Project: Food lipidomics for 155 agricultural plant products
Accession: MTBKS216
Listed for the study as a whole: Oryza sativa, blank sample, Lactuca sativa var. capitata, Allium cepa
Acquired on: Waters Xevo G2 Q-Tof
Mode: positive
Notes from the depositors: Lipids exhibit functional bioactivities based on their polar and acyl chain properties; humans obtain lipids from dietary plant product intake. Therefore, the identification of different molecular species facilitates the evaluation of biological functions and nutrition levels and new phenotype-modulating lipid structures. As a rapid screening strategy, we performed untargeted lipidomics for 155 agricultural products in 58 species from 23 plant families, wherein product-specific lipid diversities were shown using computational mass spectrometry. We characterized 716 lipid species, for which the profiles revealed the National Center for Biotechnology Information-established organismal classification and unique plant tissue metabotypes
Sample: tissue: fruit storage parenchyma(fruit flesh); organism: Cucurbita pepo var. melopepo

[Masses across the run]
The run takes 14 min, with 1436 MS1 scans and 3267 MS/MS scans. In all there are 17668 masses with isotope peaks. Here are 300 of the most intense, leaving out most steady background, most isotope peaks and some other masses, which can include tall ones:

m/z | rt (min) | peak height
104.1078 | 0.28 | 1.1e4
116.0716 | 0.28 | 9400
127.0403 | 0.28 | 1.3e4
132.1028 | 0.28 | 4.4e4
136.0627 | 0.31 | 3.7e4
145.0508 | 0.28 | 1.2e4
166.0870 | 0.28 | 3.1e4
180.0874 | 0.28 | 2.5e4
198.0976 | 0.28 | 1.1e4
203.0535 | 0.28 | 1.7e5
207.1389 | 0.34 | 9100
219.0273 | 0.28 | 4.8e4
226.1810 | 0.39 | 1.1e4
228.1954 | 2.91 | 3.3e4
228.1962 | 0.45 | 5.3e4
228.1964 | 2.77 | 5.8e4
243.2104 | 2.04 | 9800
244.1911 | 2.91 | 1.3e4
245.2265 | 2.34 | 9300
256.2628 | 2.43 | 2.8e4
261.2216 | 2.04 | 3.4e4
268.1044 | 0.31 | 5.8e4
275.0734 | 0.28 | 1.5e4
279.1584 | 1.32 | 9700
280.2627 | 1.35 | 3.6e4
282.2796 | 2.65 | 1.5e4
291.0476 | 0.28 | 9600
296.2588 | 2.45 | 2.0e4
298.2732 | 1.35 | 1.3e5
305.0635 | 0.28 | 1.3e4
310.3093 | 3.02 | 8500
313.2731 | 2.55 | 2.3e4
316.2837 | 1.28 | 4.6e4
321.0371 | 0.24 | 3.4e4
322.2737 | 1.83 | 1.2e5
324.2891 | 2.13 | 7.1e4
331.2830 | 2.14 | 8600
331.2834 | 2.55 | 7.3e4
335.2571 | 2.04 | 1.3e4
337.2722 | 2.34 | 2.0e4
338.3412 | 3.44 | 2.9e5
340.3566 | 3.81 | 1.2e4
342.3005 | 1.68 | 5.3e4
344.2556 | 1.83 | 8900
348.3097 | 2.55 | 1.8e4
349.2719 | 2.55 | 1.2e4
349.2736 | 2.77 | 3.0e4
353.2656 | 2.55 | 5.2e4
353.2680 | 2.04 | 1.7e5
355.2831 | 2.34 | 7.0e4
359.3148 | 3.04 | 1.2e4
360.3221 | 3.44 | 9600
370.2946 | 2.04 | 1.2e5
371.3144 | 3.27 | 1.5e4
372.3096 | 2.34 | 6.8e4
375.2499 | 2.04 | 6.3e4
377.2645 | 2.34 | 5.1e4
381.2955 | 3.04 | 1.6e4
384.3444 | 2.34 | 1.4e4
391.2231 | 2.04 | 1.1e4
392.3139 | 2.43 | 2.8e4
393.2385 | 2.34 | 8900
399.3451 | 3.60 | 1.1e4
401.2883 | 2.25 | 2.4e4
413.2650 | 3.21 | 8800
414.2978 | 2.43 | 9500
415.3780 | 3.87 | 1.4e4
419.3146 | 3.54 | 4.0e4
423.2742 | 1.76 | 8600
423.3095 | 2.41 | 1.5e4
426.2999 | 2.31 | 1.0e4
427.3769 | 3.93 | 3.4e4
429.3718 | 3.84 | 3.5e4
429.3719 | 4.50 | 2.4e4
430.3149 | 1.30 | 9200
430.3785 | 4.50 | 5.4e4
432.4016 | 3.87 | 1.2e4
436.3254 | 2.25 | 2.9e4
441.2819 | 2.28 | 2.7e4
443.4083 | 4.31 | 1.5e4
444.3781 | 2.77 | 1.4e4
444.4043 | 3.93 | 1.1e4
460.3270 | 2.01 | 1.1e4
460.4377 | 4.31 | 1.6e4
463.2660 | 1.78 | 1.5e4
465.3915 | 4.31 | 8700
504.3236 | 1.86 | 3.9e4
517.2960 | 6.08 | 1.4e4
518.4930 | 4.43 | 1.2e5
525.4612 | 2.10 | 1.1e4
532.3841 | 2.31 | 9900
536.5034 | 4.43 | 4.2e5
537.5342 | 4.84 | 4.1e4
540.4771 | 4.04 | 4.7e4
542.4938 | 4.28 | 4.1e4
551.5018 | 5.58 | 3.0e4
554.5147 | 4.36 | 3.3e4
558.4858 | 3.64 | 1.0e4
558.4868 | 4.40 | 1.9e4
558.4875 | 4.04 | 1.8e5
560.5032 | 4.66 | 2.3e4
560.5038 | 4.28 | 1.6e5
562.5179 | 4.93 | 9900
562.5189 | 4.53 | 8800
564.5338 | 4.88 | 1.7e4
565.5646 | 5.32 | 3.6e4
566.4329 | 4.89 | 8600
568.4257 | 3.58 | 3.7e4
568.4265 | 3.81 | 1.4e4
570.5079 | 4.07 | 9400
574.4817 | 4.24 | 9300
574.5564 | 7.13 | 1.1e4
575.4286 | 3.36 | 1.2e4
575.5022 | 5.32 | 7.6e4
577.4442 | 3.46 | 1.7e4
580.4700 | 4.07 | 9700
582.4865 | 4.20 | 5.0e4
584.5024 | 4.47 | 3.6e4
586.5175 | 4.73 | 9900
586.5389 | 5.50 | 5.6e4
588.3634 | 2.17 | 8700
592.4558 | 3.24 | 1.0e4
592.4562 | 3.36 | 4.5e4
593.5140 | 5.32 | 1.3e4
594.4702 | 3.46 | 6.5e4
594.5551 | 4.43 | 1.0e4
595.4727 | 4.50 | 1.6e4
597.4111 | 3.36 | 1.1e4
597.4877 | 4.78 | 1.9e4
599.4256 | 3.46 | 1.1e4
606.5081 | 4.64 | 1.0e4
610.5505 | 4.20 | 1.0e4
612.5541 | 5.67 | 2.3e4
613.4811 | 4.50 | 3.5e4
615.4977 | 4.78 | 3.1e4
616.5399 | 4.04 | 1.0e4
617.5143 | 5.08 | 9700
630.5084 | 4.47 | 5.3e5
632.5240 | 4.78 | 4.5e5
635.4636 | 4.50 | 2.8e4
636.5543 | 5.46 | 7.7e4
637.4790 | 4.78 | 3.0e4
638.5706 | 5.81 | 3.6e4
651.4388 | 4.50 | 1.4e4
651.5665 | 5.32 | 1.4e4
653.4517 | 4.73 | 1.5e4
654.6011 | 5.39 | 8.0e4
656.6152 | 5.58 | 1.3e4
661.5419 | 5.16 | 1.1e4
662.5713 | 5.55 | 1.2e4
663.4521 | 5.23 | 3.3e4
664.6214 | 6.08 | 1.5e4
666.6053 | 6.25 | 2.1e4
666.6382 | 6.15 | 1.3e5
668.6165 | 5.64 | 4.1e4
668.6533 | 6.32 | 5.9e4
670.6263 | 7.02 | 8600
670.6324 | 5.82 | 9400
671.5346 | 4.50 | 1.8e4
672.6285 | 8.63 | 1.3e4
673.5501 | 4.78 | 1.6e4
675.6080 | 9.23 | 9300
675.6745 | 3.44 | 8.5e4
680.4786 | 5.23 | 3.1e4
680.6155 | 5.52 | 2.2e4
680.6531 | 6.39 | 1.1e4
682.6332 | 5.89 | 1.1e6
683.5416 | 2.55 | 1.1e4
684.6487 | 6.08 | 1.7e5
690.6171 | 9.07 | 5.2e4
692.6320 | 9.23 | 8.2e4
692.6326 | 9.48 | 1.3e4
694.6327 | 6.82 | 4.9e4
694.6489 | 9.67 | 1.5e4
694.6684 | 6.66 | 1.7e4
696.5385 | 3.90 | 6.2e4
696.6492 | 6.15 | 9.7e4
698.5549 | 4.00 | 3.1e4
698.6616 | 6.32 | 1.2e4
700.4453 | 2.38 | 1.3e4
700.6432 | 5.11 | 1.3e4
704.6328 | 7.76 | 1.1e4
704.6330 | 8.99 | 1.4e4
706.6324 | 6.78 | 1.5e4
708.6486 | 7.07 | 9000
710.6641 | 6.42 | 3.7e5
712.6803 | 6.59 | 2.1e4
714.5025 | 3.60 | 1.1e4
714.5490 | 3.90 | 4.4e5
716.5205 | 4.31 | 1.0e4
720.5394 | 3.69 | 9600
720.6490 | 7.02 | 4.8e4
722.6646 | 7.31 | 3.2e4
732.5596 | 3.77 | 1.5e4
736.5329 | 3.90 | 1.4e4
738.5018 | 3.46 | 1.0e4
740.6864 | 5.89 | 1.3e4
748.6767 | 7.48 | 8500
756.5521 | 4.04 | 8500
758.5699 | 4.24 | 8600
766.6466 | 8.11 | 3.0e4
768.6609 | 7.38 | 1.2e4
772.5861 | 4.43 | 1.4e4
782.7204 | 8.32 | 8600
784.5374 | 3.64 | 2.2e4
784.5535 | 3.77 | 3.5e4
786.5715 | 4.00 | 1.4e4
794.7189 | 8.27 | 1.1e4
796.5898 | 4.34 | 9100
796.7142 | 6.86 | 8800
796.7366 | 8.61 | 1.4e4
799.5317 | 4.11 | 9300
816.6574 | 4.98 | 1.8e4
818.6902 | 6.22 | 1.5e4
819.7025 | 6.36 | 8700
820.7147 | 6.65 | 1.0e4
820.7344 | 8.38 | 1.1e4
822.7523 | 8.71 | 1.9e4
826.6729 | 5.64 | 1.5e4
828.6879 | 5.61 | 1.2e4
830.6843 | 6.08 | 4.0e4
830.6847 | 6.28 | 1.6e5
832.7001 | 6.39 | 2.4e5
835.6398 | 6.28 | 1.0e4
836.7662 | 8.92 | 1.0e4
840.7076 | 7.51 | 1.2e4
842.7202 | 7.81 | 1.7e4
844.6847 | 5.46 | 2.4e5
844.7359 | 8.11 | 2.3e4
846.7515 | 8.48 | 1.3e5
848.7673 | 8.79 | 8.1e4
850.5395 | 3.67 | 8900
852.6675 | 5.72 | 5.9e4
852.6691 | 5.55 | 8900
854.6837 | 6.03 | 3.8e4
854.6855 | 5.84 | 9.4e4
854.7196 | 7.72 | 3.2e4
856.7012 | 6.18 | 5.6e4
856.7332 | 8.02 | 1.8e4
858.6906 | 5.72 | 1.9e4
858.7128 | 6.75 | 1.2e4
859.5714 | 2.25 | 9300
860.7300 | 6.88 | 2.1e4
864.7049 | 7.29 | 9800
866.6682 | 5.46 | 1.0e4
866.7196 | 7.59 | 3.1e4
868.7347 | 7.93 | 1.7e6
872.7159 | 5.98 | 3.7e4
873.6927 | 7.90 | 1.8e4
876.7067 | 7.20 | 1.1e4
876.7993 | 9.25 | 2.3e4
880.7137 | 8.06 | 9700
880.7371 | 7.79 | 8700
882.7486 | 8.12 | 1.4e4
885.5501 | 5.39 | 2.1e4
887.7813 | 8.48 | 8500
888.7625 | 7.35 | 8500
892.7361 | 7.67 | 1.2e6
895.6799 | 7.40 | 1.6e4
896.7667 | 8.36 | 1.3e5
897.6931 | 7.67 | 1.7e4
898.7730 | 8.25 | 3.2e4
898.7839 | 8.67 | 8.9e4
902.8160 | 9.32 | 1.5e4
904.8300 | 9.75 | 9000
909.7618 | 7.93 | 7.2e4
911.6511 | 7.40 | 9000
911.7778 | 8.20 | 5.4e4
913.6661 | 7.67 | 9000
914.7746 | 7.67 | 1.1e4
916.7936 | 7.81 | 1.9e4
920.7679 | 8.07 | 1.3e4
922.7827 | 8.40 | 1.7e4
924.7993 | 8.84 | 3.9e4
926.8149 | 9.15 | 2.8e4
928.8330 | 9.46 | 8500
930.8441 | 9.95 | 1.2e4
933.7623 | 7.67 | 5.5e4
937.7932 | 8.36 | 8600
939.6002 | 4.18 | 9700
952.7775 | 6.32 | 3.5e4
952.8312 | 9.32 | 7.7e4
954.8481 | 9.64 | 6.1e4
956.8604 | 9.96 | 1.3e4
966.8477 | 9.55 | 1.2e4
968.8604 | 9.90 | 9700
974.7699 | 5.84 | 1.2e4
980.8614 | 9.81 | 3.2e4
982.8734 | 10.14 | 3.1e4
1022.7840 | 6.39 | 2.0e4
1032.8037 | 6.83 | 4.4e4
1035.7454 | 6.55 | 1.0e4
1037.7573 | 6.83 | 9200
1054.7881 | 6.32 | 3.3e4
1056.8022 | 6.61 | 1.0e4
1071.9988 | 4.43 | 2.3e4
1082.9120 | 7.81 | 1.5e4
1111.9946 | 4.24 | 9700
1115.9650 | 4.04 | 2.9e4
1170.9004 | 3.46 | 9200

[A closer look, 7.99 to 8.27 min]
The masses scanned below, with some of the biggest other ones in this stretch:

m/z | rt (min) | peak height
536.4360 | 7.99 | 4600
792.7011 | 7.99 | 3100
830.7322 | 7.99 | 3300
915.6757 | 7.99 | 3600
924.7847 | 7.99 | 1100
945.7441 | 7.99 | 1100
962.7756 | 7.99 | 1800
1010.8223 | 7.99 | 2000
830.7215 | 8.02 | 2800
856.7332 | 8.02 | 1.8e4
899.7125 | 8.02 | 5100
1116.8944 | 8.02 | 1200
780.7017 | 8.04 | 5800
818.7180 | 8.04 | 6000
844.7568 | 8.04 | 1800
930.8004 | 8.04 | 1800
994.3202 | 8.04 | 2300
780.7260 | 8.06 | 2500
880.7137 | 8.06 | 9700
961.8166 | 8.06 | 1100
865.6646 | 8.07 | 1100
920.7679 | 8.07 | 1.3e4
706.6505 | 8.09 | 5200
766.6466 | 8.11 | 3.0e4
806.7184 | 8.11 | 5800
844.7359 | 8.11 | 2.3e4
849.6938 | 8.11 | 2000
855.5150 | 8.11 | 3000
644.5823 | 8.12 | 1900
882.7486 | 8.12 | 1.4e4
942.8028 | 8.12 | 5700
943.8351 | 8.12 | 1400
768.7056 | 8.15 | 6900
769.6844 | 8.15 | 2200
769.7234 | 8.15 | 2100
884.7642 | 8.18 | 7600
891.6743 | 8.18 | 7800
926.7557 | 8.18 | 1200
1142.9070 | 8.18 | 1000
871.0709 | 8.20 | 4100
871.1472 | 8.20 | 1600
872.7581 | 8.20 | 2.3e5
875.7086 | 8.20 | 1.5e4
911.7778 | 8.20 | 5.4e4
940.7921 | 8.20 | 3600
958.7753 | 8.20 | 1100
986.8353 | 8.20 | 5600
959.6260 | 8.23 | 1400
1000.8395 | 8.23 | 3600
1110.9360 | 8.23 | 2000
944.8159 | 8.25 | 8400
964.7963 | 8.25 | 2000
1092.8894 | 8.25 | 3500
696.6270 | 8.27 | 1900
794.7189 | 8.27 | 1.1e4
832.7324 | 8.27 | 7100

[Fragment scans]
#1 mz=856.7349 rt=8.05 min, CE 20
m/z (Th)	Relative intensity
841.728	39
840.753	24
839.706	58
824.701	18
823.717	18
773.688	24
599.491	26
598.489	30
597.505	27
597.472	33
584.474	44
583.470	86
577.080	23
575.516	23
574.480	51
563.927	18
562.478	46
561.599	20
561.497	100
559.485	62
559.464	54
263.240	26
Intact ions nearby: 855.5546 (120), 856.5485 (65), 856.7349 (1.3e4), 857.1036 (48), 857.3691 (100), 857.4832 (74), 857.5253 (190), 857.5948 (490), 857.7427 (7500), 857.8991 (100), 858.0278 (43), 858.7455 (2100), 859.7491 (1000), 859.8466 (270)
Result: Best ion formula, uncertain: C54H98NO6+. Class: Glycerolipids.
Peak assignments: 561.599 C39H77O+; 562.478 C35H64NO4+; 574.480 C36H64NO4+; 583.470 C38H63O4+; 597.505 C36H69O6+; 598.489 C38H64NO4+; 839.706 C54H95O6+

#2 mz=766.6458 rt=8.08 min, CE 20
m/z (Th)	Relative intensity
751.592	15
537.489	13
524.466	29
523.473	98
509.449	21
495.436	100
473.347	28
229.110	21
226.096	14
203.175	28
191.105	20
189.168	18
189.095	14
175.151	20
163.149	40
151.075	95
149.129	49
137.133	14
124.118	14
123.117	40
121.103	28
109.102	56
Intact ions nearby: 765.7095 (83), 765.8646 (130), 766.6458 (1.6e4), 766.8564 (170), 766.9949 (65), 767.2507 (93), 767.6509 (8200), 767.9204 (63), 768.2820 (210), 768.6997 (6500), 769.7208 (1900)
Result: Best ion formula, uncertain: C53H84NO2+. This scan alone may not settle the call. Some main peaks are unassigned, so the spectrum may be mixed.

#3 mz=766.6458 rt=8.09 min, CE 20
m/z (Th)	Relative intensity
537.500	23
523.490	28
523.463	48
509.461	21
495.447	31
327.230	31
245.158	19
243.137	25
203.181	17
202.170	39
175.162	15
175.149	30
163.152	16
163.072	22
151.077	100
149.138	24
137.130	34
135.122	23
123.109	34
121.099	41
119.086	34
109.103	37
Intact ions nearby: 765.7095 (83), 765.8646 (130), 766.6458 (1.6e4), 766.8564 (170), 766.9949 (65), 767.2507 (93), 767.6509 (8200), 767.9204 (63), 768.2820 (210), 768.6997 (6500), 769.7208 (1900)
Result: Best ion formula, uncertain: C53H84NO2+. This scan alone may not settle the call. Some main peaks are unassigned, so the spectrum may be mixed.

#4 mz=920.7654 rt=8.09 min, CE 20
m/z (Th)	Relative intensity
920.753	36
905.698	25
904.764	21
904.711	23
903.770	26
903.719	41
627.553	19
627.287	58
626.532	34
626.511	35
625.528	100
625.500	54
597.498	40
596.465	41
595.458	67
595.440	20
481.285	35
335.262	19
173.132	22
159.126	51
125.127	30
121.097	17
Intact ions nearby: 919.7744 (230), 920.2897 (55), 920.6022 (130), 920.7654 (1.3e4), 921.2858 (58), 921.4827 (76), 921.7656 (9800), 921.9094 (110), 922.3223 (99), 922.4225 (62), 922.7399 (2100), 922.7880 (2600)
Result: Best ion formula, uncertain: C59H102NO6+. Class: Glycerolipids.
Peak assignments: 173.132 C13H17+; 595.440 C38H59O5+; 596.465 C38H62NO4+; 626.511 C40H68NO4+

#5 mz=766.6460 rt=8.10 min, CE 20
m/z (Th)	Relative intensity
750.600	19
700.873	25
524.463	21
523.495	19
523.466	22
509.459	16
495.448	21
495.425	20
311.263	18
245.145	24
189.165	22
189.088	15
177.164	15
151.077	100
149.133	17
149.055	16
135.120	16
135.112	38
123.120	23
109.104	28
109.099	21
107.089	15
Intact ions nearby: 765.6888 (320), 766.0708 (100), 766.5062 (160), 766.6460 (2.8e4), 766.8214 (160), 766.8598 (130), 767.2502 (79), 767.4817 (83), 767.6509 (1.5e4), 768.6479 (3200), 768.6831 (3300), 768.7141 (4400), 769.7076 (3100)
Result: Best ion formula, uncertain: C53H84NO2+. This scan alone may not settle the call. Some main peaks are unassigned, so the spectrum may be mixed.

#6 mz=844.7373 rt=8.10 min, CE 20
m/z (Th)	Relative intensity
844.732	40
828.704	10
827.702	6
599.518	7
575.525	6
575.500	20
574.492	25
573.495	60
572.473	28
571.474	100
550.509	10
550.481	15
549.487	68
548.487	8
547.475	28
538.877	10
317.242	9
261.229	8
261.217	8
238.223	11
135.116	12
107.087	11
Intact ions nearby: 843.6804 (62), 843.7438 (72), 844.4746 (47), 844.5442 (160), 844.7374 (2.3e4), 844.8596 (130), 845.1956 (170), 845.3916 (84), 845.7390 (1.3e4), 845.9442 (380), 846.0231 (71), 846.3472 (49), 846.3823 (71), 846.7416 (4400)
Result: Composition C53H98NO6+; not identified further. Class: Glycerolipids. This scan alone may not settle the call.
Peak assignments: 107.087 C8H11+; 135.116 C10H15+; 547.475 C35H63O4+; 548.487 C31H66NO6+; 549.487 C35H65O4+; 550.481 C34H64NO4+; 571.474 C37H63O4+; 572.473 C36H62NO4+; 575.525 C34H71O6+; 828.704 C52H94NO6+; 844.732 C53H98NO6+ (precursor)

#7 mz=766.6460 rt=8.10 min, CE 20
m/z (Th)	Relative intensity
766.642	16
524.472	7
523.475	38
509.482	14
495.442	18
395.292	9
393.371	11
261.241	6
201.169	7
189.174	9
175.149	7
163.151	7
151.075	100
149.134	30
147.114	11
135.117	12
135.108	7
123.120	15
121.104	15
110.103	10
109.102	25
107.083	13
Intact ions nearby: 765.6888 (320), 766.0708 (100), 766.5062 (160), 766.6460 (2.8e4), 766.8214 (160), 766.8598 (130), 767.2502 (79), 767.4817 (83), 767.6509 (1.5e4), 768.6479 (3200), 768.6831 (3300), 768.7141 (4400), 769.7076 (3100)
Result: Best ion formula, uncertain: C53H84NO2+. This scan alone may not settle the call.
Peak assignments: 109.102 C8H13+; 135.117 C10H15+; 149.134 C11H17+; 151.075 C9H11O2+; 175.149 C13H19+; 393.371 C26H49O2+; 395.292 C27H39O2+; 766.642 C53H84NO2+ (precursor)

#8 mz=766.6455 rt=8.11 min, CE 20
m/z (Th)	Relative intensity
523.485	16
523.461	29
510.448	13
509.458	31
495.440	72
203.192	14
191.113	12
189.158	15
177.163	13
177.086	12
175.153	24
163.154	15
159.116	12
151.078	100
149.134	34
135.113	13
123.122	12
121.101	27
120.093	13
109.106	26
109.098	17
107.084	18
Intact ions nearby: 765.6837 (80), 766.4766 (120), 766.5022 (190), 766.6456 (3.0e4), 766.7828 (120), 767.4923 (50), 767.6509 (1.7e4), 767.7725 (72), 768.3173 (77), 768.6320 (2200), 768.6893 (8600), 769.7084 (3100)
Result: Best ion formula, uncertain: C53H84NO2+. This scan alone may not settle the call. Some main peaks are unassigned, so the spectrum may be mixed.

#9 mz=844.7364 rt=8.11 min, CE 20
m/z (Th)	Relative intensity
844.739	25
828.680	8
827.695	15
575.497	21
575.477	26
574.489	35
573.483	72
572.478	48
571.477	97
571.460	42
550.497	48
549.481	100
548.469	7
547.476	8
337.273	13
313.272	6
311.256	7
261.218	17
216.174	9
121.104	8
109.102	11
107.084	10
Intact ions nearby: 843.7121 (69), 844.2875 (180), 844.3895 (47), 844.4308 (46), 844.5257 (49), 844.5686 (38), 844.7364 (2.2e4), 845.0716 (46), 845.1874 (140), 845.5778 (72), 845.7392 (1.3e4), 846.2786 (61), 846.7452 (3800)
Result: Composition C53H98NO6+; not identified further. Class: Glycerolipids.
Peak assignments: 109.102 C8H13+; 216.174 C15H22N+; 311.256 C19H35O3+; 313.272 C19H37O3+; 337.273 C21H37O3+; 547.476 C35H63O4+; 548.469 C34H62NO4+; 571.477 C37H63O4+; 573.483 C37H65O4+; 844.739 C53H98NO6+ (precursor)

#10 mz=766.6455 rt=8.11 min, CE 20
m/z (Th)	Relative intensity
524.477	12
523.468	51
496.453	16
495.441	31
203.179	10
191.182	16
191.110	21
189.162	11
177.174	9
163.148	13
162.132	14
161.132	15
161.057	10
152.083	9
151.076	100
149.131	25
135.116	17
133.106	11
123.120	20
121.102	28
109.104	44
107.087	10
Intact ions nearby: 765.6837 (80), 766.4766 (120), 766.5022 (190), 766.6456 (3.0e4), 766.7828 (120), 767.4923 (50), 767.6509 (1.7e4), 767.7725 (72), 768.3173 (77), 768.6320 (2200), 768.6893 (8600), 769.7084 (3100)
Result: Best ion formula, uncertain: C53H84NO2+. This scan alone may not settle the call.
Peak assignments: 107.087 C8H11+; 121.102 C9H13+; 135.116 C10H15+; 151.076 C9H11O2+; 161.132 C12H17+; 163.148 C12H19+; 189.162 C14H21+; 203.179 C15H23+; 496.453 C34H58NO+

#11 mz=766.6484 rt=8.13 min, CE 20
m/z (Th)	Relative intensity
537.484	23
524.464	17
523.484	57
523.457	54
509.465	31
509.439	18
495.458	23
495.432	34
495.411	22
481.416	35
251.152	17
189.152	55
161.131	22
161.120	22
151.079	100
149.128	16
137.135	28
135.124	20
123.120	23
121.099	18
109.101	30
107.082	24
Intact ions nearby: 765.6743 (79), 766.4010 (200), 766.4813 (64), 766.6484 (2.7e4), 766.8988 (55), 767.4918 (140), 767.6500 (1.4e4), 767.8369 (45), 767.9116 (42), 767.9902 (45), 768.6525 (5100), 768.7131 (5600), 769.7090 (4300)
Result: Best ion formula, uncertain: C53H84NO2+. This scan alone may not settle the call. Some main peaks are unassigned, so the spectrum may be mixed.

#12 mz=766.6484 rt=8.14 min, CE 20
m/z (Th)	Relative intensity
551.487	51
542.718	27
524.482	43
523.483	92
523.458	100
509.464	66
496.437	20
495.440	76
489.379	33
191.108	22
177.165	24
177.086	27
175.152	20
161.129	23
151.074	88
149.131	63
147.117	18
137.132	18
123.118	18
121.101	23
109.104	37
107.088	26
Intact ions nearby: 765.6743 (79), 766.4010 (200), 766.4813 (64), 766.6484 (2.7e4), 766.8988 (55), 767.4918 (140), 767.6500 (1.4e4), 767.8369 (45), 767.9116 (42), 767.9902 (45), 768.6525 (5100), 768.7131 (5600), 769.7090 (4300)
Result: Best ion formula, uncertain: C53H84NO2+. This scan alone may not settle the call.
Peak assignments: 121.101 C9H13+; 123.118 C9H15+; 137.132 C10H17+; 147.117 C11H15+; 149.131 C11H17+; 151.074 C9H11O2+; 177.165 C13H21+; 191.108 C12H15O2+; 523.483 C37H63O+; 524.482 C36H62NO+; 551.487 C38H63O2+

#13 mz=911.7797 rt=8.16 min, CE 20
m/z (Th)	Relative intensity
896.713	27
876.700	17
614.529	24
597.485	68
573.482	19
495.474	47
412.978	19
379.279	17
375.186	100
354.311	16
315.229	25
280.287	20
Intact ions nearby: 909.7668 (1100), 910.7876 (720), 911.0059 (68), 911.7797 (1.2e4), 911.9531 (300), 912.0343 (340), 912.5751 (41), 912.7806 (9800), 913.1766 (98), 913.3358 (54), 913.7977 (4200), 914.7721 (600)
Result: Composition C57H103N2O6+; not identified further. This ion alone may not settle the call.
Peak assignments: 315.229 C16H31N2O4+; 379.279 C18H39N2O6+; 495.474 C32H63O3+

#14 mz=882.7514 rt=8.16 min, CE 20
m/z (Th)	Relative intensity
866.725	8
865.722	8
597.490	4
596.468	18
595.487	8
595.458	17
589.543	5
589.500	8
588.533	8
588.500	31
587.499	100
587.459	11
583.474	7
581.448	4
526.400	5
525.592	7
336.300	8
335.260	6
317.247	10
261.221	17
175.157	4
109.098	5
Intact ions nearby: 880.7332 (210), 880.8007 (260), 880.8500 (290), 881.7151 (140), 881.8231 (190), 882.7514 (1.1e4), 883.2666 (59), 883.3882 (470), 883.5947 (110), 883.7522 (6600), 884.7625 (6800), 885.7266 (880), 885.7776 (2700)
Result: Best ion formula, uncertain: C56H100NO6+.
Peak assignments: 261.221 C18H29O+; 317.247 C21H33O2+; 335.260 C21H35O3+; 583.474 C38H63O4+; 587.499 C38H67O4+; 588.533 C38H70NO3+; 589.543 C35H73O6+; 595.487 C36H67O6+; 596.468 C38H62NO4+; 865.722 C56H97O6+; 866.725 C55H96NO6+

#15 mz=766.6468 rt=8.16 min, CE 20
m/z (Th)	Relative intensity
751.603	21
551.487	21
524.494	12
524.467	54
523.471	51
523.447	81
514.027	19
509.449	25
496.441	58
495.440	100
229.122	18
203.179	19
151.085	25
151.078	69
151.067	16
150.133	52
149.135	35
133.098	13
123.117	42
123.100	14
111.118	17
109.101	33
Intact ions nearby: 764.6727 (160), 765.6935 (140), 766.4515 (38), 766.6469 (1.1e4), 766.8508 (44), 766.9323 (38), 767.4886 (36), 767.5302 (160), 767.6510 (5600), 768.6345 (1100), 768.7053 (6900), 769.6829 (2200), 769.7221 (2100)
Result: Best ion formula, uncertain: C46H88NO7+.
Peak assignments: 109.101 C8H13+; 111.118 C8H15+; 123.117 C9H15+; 203.179 C15H23+; 229.122 C15H17O2+; 495.440 C31H59O4+; 496.441 C30H58NO4+; 523.471 C33H63O4+; 524.467 C32H62NO4+

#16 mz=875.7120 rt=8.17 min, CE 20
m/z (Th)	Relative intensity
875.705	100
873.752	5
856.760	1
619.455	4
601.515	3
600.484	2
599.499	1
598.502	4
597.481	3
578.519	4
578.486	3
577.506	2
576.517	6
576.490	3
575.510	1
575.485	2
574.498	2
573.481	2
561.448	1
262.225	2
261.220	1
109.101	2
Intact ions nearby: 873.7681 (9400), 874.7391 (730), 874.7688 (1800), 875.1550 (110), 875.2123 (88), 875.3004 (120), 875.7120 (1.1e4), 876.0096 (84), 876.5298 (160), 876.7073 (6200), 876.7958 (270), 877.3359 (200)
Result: Composition C55H96NaO6+; not identified further. Class: Glycerolipids. This ion alone may not settle the call.
Peak assignments: 109.101 C8H13+; 573.481 C35H66NaO4+; 597.481 C37H66NaO4+; 875.705 C55H96NaO6+ (precursor)

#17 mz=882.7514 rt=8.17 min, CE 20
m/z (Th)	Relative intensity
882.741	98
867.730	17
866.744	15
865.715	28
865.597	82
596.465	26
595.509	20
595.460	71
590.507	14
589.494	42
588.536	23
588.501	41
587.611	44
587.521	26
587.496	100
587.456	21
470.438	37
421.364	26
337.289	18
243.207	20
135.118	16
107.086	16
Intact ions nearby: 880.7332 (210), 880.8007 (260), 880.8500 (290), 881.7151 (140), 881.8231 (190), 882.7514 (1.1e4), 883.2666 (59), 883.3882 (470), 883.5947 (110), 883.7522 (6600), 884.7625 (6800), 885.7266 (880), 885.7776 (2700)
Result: Best ion formula, uncertain: C56H100NO6+. Class: Glycerolipids.
Peak assignments: 107.086 C8H11+; 135.118 C10H15+; 337.289 C25H37+; 421.364 C27H49O3+; 470.438 C32H56NO+; 587.521 C35H71O6+; 587.611 C41H79O+; 588.536 C38H70NO3+; 595.509 C40H67O3+

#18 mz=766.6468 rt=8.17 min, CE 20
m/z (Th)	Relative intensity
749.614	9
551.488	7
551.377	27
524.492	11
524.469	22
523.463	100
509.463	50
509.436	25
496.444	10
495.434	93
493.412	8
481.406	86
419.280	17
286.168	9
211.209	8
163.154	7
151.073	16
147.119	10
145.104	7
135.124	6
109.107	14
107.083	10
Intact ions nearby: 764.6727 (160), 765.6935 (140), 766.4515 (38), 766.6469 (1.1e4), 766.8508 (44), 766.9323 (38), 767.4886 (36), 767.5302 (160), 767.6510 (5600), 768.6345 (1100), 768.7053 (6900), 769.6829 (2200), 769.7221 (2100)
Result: Best ion formula, uncertain: C53H84NO2+. This scan alone may not settle the call. Some main peaks are unassigned, so the spectrum may be mixed.

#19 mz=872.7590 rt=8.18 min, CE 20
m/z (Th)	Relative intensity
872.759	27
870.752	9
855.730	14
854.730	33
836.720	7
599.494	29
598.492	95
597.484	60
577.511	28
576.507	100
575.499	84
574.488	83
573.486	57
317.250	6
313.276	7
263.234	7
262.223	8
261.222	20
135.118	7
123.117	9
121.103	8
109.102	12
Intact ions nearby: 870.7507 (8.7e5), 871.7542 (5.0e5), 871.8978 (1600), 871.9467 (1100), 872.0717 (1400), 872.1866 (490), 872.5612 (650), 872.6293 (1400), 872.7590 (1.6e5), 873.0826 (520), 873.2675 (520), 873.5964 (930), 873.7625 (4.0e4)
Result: Best ion formula, uncertain: C55H100NO6+. Class: Glycerolipids. The selected precursor is its M+2 isotope peak.

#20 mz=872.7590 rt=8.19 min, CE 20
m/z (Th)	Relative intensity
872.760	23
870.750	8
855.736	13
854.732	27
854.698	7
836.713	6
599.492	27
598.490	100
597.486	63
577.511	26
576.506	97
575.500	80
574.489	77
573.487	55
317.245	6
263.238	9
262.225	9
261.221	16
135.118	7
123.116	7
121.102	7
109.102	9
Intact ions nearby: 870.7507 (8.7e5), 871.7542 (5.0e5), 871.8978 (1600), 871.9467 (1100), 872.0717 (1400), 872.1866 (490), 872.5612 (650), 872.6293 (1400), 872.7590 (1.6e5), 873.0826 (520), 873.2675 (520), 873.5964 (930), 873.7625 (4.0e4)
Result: Best ion formula, uncertain: C55H100NO6+. The selected precursor is its M+2 isotope peak.

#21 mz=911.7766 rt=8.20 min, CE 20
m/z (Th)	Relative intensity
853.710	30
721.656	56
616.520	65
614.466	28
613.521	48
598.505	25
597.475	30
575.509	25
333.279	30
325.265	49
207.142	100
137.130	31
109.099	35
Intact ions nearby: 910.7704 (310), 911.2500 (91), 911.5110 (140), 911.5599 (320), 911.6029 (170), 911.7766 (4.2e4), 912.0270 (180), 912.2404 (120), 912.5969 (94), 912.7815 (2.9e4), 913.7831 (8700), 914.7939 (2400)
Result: Composition C57H103N2O6+; not identified further. This ion alone may not settle the call.
Peak assignments: 325.265 C22H33N2+; 333.279 C22H37O2+; 575.509 C37H67O4+; 598.505 C35H68NO6+; 853.710 C53H93N2O6+

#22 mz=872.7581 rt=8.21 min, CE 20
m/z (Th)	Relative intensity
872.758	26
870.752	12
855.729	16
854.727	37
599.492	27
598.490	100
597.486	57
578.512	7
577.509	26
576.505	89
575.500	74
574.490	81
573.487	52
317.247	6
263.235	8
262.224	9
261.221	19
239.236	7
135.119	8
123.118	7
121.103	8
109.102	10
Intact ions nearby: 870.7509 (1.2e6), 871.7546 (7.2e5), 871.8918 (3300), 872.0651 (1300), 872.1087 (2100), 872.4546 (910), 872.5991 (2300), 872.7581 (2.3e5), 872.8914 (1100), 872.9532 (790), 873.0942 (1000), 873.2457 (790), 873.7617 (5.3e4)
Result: Best ion formula, uncertain: C55H100NO6+. The selected precursor is its M+2 isotope peak.

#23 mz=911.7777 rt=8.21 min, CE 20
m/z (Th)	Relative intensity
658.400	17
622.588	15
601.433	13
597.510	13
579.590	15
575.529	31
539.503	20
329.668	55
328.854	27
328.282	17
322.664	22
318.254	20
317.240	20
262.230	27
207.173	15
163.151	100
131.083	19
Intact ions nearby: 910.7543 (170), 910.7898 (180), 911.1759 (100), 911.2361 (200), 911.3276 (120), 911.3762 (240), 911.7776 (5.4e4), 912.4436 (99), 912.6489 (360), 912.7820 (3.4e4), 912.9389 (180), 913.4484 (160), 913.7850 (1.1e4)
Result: Composition C57H103N2O6+; not identified further. This ion alone may not settle the call. Some main peaks are unassigned, so the spectrum may be mixed.

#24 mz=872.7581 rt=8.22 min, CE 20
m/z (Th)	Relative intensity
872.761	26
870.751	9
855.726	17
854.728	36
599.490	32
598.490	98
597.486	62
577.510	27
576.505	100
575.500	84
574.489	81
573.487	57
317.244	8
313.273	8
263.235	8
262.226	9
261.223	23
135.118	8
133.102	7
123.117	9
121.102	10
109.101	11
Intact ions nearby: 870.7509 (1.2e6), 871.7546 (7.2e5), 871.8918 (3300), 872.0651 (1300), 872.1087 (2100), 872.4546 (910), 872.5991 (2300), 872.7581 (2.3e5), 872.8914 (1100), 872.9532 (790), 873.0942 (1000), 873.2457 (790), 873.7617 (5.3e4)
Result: Best ion formula, uncertain: C55H100NO6+. Class: Glycerolipids. The selected precursor is its M+2 isotope peak.

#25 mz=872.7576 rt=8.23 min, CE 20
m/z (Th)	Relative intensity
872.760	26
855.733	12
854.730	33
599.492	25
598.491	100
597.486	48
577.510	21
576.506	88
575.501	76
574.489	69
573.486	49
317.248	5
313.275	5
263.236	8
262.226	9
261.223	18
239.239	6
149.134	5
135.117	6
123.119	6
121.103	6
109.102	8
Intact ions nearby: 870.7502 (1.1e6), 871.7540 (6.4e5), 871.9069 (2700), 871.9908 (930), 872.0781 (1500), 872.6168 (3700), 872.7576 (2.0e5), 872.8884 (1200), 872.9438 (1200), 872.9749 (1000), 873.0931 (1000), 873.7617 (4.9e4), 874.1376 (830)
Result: Best ion formula, uncertain: C55H100NO6+. Class: Glycerolipids. The selected precursor is its M+2 isotope peak.

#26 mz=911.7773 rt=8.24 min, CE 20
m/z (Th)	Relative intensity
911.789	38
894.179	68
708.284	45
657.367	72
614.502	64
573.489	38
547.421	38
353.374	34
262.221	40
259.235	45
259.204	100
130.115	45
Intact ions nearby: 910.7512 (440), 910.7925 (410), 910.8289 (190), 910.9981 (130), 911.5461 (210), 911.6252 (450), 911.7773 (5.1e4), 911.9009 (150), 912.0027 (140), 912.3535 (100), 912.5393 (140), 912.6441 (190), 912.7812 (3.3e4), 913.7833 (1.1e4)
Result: Composition C57H103N2O6+; not identified further. This ion alone may not settle the call. Some main peaks are unassigned, so the spectrum may be mixed.

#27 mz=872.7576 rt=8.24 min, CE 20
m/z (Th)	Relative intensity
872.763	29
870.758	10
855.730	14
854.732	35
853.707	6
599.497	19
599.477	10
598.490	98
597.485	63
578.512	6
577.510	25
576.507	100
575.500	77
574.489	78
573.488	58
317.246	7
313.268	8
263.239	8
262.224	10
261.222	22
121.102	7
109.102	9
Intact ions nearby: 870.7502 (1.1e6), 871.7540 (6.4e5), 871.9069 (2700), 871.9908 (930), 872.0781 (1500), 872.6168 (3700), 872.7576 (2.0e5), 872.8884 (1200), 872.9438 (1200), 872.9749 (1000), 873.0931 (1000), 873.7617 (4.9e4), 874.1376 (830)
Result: Best ion formula, uncertain: C55H100NO6+.

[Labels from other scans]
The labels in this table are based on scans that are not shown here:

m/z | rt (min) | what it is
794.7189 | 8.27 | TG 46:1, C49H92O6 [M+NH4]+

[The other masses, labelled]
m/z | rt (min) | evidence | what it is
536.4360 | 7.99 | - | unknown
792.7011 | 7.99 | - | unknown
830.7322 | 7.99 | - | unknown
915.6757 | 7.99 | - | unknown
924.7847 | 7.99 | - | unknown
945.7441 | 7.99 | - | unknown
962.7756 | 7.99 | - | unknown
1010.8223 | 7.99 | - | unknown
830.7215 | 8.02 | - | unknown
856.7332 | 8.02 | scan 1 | tentatively C54H98NO6+
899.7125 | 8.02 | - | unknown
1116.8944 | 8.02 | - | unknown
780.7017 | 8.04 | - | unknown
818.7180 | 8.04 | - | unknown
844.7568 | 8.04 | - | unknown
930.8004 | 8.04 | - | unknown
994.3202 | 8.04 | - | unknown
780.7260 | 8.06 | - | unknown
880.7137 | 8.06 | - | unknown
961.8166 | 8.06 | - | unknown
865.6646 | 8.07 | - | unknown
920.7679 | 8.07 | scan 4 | tentatively C59H102NO6+
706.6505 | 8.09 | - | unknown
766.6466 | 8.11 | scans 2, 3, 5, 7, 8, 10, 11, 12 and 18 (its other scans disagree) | tentatively C53H84NO2+ (the spectrum may be mixed)
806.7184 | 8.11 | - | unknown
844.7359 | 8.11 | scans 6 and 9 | probably C53H98NO6+
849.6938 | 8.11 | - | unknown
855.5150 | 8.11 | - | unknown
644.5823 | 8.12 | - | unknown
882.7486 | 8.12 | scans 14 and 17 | tentatively C56H100NO6+
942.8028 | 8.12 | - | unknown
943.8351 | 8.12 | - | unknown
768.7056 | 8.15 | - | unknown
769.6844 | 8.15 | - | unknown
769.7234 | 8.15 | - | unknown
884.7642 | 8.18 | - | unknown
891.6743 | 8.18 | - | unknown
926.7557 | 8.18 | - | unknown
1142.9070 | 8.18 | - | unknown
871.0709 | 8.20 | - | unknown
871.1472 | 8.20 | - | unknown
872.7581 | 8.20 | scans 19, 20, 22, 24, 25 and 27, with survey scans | probably an isotope peak of 870.7506
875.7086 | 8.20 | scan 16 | probably C55H96NaO6+
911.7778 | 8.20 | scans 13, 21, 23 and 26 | probably C57H103N2O6+
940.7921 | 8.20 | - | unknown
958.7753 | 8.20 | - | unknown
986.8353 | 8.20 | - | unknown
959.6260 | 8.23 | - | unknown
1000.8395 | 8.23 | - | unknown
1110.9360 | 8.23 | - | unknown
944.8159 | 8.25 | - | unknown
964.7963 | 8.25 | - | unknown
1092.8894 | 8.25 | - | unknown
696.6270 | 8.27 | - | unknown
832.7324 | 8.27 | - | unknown